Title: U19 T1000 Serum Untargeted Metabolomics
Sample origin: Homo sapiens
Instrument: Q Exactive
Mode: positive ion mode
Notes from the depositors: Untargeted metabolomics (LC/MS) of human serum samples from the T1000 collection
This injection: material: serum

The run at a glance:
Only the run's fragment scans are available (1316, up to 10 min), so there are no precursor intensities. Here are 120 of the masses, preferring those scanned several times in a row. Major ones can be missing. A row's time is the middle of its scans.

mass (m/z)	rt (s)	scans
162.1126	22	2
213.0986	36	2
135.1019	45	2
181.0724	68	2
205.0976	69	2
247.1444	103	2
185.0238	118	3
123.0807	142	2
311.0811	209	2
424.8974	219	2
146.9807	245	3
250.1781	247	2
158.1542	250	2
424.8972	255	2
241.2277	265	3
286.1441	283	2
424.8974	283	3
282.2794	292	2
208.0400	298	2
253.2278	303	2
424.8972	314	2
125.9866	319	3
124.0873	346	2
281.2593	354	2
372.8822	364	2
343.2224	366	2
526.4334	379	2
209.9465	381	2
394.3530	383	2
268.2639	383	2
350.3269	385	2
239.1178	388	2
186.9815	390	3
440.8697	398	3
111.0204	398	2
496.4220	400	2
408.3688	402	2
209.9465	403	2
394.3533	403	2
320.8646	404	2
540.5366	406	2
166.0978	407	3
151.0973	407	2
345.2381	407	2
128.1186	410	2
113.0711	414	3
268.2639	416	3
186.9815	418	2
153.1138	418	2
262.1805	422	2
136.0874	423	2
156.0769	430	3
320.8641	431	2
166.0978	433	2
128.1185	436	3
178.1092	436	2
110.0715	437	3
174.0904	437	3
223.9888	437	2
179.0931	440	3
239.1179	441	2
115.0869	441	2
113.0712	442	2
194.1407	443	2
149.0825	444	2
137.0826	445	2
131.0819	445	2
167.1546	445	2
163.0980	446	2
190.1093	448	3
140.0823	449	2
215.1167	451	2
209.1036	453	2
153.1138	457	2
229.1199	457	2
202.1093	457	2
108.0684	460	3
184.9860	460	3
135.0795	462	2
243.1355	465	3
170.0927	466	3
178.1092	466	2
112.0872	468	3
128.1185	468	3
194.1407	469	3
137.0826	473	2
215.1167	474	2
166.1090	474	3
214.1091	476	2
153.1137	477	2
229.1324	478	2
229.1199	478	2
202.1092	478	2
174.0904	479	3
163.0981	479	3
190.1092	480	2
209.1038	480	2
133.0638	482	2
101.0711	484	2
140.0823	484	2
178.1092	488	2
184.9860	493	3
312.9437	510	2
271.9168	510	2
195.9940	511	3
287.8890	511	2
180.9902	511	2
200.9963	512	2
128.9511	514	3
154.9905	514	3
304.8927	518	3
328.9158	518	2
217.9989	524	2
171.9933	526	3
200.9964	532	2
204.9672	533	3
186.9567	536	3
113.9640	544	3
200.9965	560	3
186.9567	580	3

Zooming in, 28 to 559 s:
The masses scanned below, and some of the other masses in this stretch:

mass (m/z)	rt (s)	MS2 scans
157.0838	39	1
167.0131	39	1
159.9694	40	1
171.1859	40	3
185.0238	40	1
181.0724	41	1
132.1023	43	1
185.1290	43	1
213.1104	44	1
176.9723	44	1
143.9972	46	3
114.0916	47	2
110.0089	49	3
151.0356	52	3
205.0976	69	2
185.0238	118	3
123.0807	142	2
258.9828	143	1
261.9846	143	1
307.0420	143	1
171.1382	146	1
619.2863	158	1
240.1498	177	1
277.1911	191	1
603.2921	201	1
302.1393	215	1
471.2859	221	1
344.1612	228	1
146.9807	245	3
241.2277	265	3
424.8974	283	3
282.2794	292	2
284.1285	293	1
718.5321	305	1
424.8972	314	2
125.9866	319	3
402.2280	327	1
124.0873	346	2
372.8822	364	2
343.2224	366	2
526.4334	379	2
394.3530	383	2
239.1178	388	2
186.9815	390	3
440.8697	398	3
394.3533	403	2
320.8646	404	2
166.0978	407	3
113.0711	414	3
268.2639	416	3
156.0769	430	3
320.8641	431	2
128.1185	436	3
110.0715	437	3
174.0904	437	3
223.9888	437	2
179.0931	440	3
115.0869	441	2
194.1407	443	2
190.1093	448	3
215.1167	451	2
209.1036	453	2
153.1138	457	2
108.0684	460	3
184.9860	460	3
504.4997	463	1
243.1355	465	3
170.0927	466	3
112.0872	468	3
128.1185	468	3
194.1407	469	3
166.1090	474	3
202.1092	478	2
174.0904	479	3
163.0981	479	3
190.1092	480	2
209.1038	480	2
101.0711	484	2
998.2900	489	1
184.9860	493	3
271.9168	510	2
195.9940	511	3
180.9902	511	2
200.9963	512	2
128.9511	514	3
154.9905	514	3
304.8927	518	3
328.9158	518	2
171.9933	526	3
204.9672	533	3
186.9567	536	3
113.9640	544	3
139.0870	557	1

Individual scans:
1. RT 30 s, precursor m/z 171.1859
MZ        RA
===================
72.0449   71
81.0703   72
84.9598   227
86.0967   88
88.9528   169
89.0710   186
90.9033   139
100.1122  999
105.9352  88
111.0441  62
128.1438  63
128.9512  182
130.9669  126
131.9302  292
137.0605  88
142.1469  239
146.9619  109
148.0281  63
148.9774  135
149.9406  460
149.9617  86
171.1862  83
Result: Ion C10H23N2+, likely [M+H]+ of C10H22N2; structure open. Much of the strong signal is not assigned to this ion.

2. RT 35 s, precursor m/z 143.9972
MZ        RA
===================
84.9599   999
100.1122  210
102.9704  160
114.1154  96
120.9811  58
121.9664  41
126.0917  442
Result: No formula scored well. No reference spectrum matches.

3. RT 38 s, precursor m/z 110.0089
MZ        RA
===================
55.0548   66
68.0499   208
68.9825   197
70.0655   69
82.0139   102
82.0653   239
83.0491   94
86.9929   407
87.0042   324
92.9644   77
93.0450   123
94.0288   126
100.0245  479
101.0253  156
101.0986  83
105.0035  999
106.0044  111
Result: Likely magnesium adduct ion: MgC3H4NO2+.

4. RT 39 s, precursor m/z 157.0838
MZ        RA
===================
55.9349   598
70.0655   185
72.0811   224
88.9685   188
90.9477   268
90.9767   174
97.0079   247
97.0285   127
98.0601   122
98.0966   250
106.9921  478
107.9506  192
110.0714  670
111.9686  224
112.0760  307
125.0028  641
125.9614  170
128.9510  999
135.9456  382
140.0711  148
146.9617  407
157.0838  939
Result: By mass alone: 112.0760 C6H10NO+, 110.0714 C5H8N3+, 98.0601 C5H8NO+, 97.0285 C5H5O2+. No formula scored well. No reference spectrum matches.

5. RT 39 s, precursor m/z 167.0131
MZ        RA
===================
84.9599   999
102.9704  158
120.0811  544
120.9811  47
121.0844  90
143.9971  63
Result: Likely calcium adduct ion: CaC5H7N2O2+.

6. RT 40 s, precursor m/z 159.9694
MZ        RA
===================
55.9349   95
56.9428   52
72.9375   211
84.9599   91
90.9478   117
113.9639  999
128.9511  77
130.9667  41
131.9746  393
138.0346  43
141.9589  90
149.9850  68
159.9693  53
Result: Reads as inorganic or metal-containing ion.

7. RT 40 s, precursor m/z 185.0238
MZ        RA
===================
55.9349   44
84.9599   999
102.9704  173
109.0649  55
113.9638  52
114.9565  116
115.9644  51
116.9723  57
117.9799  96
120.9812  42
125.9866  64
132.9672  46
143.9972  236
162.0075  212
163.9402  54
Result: Reads as inorganic or metal-containing ion.

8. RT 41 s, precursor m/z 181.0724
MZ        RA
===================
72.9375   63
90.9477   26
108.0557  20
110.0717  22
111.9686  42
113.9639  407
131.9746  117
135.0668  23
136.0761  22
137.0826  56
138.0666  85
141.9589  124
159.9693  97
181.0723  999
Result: Precursor loses HNCO to 138.0666, CO2 to 137.0826. The ion is C7H9N4O2+.

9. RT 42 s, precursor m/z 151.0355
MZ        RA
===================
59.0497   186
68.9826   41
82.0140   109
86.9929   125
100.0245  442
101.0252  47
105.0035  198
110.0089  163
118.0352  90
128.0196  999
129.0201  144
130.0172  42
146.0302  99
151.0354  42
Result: Likely magnesium adduct ion: MgC5H7N2O2+.

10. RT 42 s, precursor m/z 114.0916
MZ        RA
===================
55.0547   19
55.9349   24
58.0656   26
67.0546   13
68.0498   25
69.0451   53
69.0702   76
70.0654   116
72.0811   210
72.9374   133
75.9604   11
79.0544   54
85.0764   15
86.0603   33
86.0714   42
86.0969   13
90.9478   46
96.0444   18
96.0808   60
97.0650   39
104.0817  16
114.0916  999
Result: Precursor loses H2O to 96.0808, H2O + NH3 to 79.0544, C2H2O to 72.0811, CH3NO to 69.0702. Ion C6H12NO+, likely [M+H]+ of C6H11NO; structure open.
Candidates for C6H11NO [M+H]+, with the chance of each:
  25% Caprolactam, OC1=NCCCCC1
  5% 3-iminohexan-2-one, CCCC(=N)C(C)=O
  70% other

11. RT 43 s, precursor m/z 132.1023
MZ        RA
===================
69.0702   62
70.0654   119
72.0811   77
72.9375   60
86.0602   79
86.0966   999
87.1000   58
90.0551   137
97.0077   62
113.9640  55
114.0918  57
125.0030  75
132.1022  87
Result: Precursor loses C3H6 to 90.0551, CH2O2 to 86.0966. [M+H]+ of C6H13NO2; a weak lead is Leucine, CC(C)CC(N)C(=O)O or something close to it. Likely class: Carboxylic acids and derivatives.

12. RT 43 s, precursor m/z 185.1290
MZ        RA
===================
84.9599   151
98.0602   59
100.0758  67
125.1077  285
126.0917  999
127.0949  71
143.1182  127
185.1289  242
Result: Precursor loses C2H2O to 143.1182, C2H4O2 to 125.1077. Tentatively N-[3-(2-oxopyrrolidin-1-yl)propyl]acetamide, CC(=O)NCCCN1CCCC1=O (C9H16N2O2, [M+H]+).
Candidates for C9H16N2O2 [M+H]+, with the chance of each:
  51% N-[3-(2-oxopyrrolidin-1-yl)propyl]acetamide, CC(=O)NCCCN1CCCC1=O
  49% other

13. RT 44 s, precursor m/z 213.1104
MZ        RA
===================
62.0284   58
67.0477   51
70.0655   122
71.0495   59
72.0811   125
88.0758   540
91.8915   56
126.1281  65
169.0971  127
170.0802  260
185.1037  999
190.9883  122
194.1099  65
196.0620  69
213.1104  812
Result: By mass alone: 169.0971 C8H13N2O2+, 88.0758 C4H10NO+, 72.0811 C4H10N+, 71.0495 C4H7O+, 70.0655 C4H8N+. No formula scored well. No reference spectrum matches.

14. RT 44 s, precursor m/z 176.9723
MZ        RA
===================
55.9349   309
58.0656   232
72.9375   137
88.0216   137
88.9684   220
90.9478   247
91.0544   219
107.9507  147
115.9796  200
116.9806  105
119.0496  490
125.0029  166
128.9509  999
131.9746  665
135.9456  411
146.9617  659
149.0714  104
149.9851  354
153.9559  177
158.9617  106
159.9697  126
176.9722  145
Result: Reads as inorganic or metal-containing ion.

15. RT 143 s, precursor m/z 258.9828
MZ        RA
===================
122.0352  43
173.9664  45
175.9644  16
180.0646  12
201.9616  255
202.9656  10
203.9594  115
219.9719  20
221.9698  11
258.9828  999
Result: Tentatively 8-Bromotheophylline, Cn1c(=O)c2[nH]c(Br)nc2n(C)c1=O (C7H7BrN4O2, [M+H]+). Likely class: Imidazopyrimidines.
Candidates for C7H7BrN4O2 [M+H]+, with the chance of each:
  66% 8-Bromotheophylline, Cn1c(=O)c2[nH]c(Br)nc2n(C)c1=O
  34% other

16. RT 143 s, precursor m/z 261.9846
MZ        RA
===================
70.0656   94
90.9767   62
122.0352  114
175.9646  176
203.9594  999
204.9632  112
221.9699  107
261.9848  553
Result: Reads as inorganic or metal-containing ion.

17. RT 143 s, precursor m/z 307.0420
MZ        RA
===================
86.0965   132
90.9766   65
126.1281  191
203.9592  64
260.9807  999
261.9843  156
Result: By mass alone: 86.0965 C5H12N+. No formula scored well. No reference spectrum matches.

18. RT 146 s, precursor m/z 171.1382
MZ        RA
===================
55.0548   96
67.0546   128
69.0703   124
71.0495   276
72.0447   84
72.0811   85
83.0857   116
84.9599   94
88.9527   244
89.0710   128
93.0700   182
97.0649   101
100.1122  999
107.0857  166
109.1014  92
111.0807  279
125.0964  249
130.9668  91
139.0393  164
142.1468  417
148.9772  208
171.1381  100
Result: Precursor loses C2H6O to 125.0964. Ion C10H19O2+, likely [M+H]+ of C10H18O2; structure open. Much of the strong signal is not assigned to this ion.

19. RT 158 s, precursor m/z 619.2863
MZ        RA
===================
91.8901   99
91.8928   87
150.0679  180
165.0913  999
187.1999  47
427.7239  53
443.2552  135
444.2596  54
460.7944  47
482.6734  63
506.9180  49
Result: Precursor loses C6H8O6 to 443.2552. By mass alone: 165.0913 C10H13O2+. No formula scored well. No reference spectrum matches.

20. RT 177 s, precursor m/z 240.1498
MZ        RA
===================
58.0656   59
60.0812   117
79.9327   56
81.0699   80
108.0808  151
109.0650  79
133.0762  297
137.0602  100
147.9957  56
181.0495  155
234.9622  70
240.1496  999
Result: [M+H]+ of C15H17N3, probably Ditolylguanidine, Cc1ccccc1N=C(N)Nc1ccccc1C. Likely class: Benzene and substituted derivatives.
Candidates for C15H17N3 [M+H]+, with the chance of each:
  80% Ditolylguanidine, Cc1ccccc1N=C(N)Nc1ccccc1C
  4% 1,2-bis(3-methylphenyl)guanidine, Cc1cccc(N=C(N)Nc2cccc(C)c2)c1
  16% other

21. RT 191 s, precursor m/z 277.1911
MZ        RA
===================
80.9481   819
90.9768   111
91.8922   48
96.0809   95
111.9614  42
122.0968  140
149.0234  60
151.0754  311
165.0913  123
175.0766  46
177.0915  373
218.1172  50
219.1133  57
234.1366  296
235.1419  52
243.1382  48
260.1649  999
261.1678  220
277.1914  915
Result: Precursor loses NH3 to 260.1649. By mass alone: 165.0913 C10H13O2+, 122.0968 C8H12N+, 96.0809 C6H10N+. No formula scored well. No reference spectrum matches.

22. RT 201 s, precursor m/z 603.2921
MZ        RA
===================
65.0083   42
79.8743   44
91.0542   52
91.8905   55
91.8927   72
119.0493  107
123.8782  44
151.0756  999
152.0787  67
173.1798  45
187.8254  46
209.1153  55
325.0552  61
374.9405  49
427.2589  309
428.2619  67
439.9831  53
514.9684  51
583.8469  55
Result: Precursor loses C6H8O6 to 427.2589. By mass alone: 151.0756 C9H11O2+, 91.0542 C7H7+. Ranked ion formulas (unconfirmed): C31H43N2O10+ 0.15. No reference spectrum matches.

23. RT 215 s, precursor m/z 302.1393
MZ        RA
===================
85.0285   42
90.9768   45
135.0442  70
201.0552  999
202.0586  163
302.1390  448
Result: The ion is C17H20NO4+. Likely class: Benzodioxoles.

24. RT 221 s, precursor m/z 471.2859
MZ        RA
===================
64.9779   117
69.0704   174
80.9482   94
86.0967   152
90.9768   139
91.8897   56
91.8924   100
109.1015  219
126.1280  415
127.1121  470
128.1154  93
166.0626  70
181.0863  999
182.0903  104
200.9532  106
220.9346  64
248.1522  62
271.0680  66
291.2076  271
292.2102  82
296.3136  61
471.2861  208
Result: Tentative composition C27H39N2O5+.

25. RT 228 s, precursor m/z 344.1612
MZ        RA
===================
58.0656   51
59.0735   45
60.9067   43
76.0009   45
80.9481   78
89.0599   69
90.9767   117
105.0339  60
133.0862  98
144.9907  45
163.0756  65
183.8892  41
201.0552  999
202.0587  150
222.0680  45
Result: Tentative composition C18H22N3O4+.

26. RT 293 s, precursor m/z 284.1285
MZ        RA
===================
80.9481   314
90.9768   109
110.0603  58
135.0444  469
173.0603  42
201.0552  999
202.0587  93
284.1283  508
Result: The ion is C17H18NO3+. Likely class: Benzodioxoles.

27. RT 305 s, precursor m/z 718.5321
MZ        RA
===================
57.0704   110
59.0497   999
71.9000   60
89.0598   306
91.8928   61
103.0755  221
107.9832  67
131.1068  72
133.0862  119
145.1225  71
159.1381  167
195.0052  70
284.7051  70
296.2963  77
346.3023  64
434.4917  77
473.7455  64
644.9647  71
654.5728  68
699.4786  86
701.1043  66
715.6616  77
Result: Tentative composition C35H76NO13+.
Candidates for C35H72O13 [M+NH4]+, with the chance of each:
  6% CCCCCCCCCCCOCCOCCOCCOCCOCCOCCOCCOCCOCCOCCOCCOCCO
  4% CCCCCCCOCCOCCOCCOCCOCCOCCOCCOCCOCCOCCOCCOCCOCCCC
  4% CCCCCCCCCCOCCOCCOCCOCCOCCOCCOCCOCCOCCOCCOCCOCCOC
  4% CCCCCCOCCOCCOCCOCCOCCOCCOCCOCCOCCOCCOCCOCCOCCCCC
  82% other

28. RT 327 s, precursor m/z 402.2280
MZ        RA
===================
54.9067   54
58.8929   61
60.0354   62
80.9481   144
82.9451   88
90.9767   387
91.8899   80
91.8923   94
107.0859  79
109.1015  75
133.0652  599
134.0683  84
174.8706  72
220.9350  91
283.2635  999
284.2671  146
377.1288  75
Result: By mass alone: 109.1015 C8H13+, 107.0859 C8H11+. No formula scored well. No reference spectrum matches.

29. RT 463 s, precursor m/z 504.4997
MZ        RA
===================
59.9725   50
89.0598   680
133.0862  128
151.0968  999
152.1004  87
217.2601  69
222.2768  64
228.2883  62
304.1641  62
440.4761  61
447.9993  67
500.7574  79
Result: By mass alone: 151.0968 C6H15O4+, 133.0862 C6H13O3+, 89.0598 C4H9O2+. No formula scored well. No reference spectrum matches.

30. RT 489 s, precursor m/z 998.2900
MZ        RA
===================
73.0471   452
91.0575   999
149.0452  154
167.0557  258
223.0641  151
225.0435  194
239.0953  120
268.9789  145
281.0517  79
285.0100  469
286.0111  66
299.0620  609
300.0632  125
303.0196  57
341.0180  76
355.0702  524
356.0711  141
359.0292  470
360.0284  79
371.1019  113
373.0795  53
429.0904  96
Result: Reads as siloxane background ion.

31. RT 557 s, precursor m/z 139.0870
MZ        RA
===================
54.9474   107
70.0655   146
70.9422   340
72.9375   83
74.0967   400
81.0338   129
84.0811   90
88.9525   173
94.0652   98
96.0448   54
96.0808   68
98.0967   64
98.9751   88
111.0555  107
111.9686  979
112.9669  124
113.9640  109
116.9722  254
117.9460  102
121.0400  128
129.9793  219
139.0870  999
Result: Precursor loses C2H4 to 111.0555. Tentative composition C7H11N2O+. This spectrum alone may not be enough to confirm it.

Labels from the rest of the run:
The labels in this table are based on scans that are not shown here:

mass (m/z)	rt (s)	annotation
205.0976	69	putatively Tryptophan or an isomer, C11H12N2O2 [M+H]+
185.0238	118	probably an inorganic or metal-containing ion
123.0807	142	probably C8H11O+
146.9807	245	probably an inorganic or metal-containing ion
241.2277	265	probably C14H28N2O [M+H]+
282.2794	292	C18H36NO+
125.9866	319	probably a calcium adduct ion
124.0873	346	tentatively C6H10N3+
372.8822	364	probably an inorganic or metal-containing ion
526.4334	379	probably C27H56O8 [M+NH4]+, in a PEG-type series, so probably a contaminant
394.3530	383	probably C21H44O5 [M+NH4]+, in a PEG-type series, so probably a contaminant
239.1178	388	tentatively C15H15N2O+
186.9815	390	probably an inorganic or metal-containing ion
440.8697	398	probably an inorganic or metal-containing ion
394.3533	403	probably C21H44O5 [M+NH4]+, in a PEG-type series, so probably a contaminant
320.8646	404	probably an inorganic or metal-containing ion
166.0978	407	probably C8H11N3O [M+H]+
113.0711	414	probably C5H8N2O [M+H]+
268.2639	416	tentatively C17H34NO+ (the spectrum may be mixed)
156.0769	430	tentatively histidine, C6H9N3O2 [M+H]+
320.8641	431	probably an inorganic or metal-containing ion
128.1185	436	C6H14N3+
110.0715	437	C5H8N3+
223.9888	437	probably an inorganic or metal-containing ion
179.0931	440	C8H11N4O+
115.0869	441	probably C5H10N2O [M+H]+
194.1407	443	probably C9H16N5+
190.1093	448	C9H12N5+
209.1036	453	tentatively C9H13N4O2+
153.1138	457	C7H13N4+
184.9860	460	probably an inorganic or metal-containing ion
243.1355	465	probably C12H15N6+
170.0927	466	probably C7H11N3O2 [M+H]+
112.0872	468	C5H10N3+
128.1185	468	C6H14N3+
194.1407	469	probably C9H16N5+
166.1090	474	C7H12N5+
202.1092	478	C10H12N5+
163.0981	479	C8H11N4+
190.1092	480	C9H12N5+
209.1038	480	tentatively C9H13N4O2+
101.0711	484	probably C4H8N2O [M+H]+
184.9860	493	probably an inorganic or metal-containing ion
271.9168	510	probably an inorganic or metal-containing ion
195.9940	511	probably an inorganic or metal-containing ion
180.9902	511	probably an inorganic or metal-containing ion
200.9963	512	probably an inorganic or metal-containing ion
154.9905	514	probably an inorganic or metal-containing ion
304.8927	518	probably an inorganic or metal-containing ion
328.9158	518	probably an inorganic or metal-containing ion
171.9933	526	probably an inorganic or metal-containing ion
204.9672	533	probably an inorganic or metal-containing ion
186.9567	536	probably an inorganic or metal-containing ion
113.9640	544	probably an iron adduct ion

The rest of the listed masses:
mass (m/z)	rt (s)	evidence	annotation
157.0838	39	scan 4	not assigned
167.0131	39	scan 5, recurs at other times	probably a calcium adduct ion (perhaps background, or a peak's tail)
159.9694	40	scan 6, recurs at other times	probably an inorganic or metal-containing ion (perhaps background, or a peak's tail)
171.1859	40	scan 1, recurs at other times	probably C10H22N2 [M+H]+ (the spectrum may be mixed) (perhaps background, or a peak's tail)
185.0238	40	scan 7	probably an inorganic or metal-containing ion
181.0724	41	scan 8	probably C7H9N4O2+
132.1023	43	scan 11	tentatively Leucine or an isomer, C6H13NO2 [M+H]+
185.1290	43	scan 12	tentatively N-[3-(2-oxopyrrolidin-1-yl)propyl]acetamide, C9H16N2O2 [M+H]+
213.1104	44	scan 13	not assigned
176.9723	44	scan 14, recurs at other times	probably an inorganic or metal-containing ion (perhaps background, or a peak's tail)
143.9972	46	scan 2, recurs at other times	not assigned (perhaps background, or a peak's tail)
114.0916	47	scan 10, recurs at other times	probably C6H11NO [M+H]+ (perhaps background, or a peak's tail)
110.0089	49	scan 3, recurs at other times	probably a magnesium adduct ion (perhaps background, or a peak's tail)
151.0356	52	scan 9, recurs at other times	probably a magnesium adduct ion (perhaps background, or a peak's tail)
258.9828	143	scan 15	tentatively 8-Bromotheophylline, C7H7BrN4O2 [M+H]+
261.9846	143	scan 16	probably an inorganic or metal-containing ion
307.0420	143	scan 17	not assigned
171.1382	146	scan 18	probably C10H18O2 [M+H]+ (the spectrum may be mixed)
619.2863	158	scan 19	not assigned
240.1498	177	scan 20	likely Ditolylguanidine, C15H17N3 [M+H]+, usually a lab contaminant
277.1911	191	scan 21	not assigned
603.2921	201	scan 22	not assigned
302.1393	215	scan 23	C17H20NO4+
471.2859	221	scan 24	tentatively C27H39N2O5+
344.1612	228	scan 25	tentatively C18H22N3O4+
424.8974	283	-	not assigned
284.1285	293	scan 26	C17H18NO3+
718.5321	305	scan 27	tentatively C35H76NO13+
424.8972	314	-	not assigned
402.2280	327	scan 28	not assigned
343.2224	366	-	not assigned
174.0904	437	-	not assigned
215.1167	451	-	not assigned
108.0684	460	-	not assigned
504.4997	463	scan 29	not assigned
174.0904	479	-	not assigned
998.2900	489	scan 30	probably a siloxane background ion
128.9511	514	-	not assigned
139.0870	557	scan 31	tentatively C7H11N2O+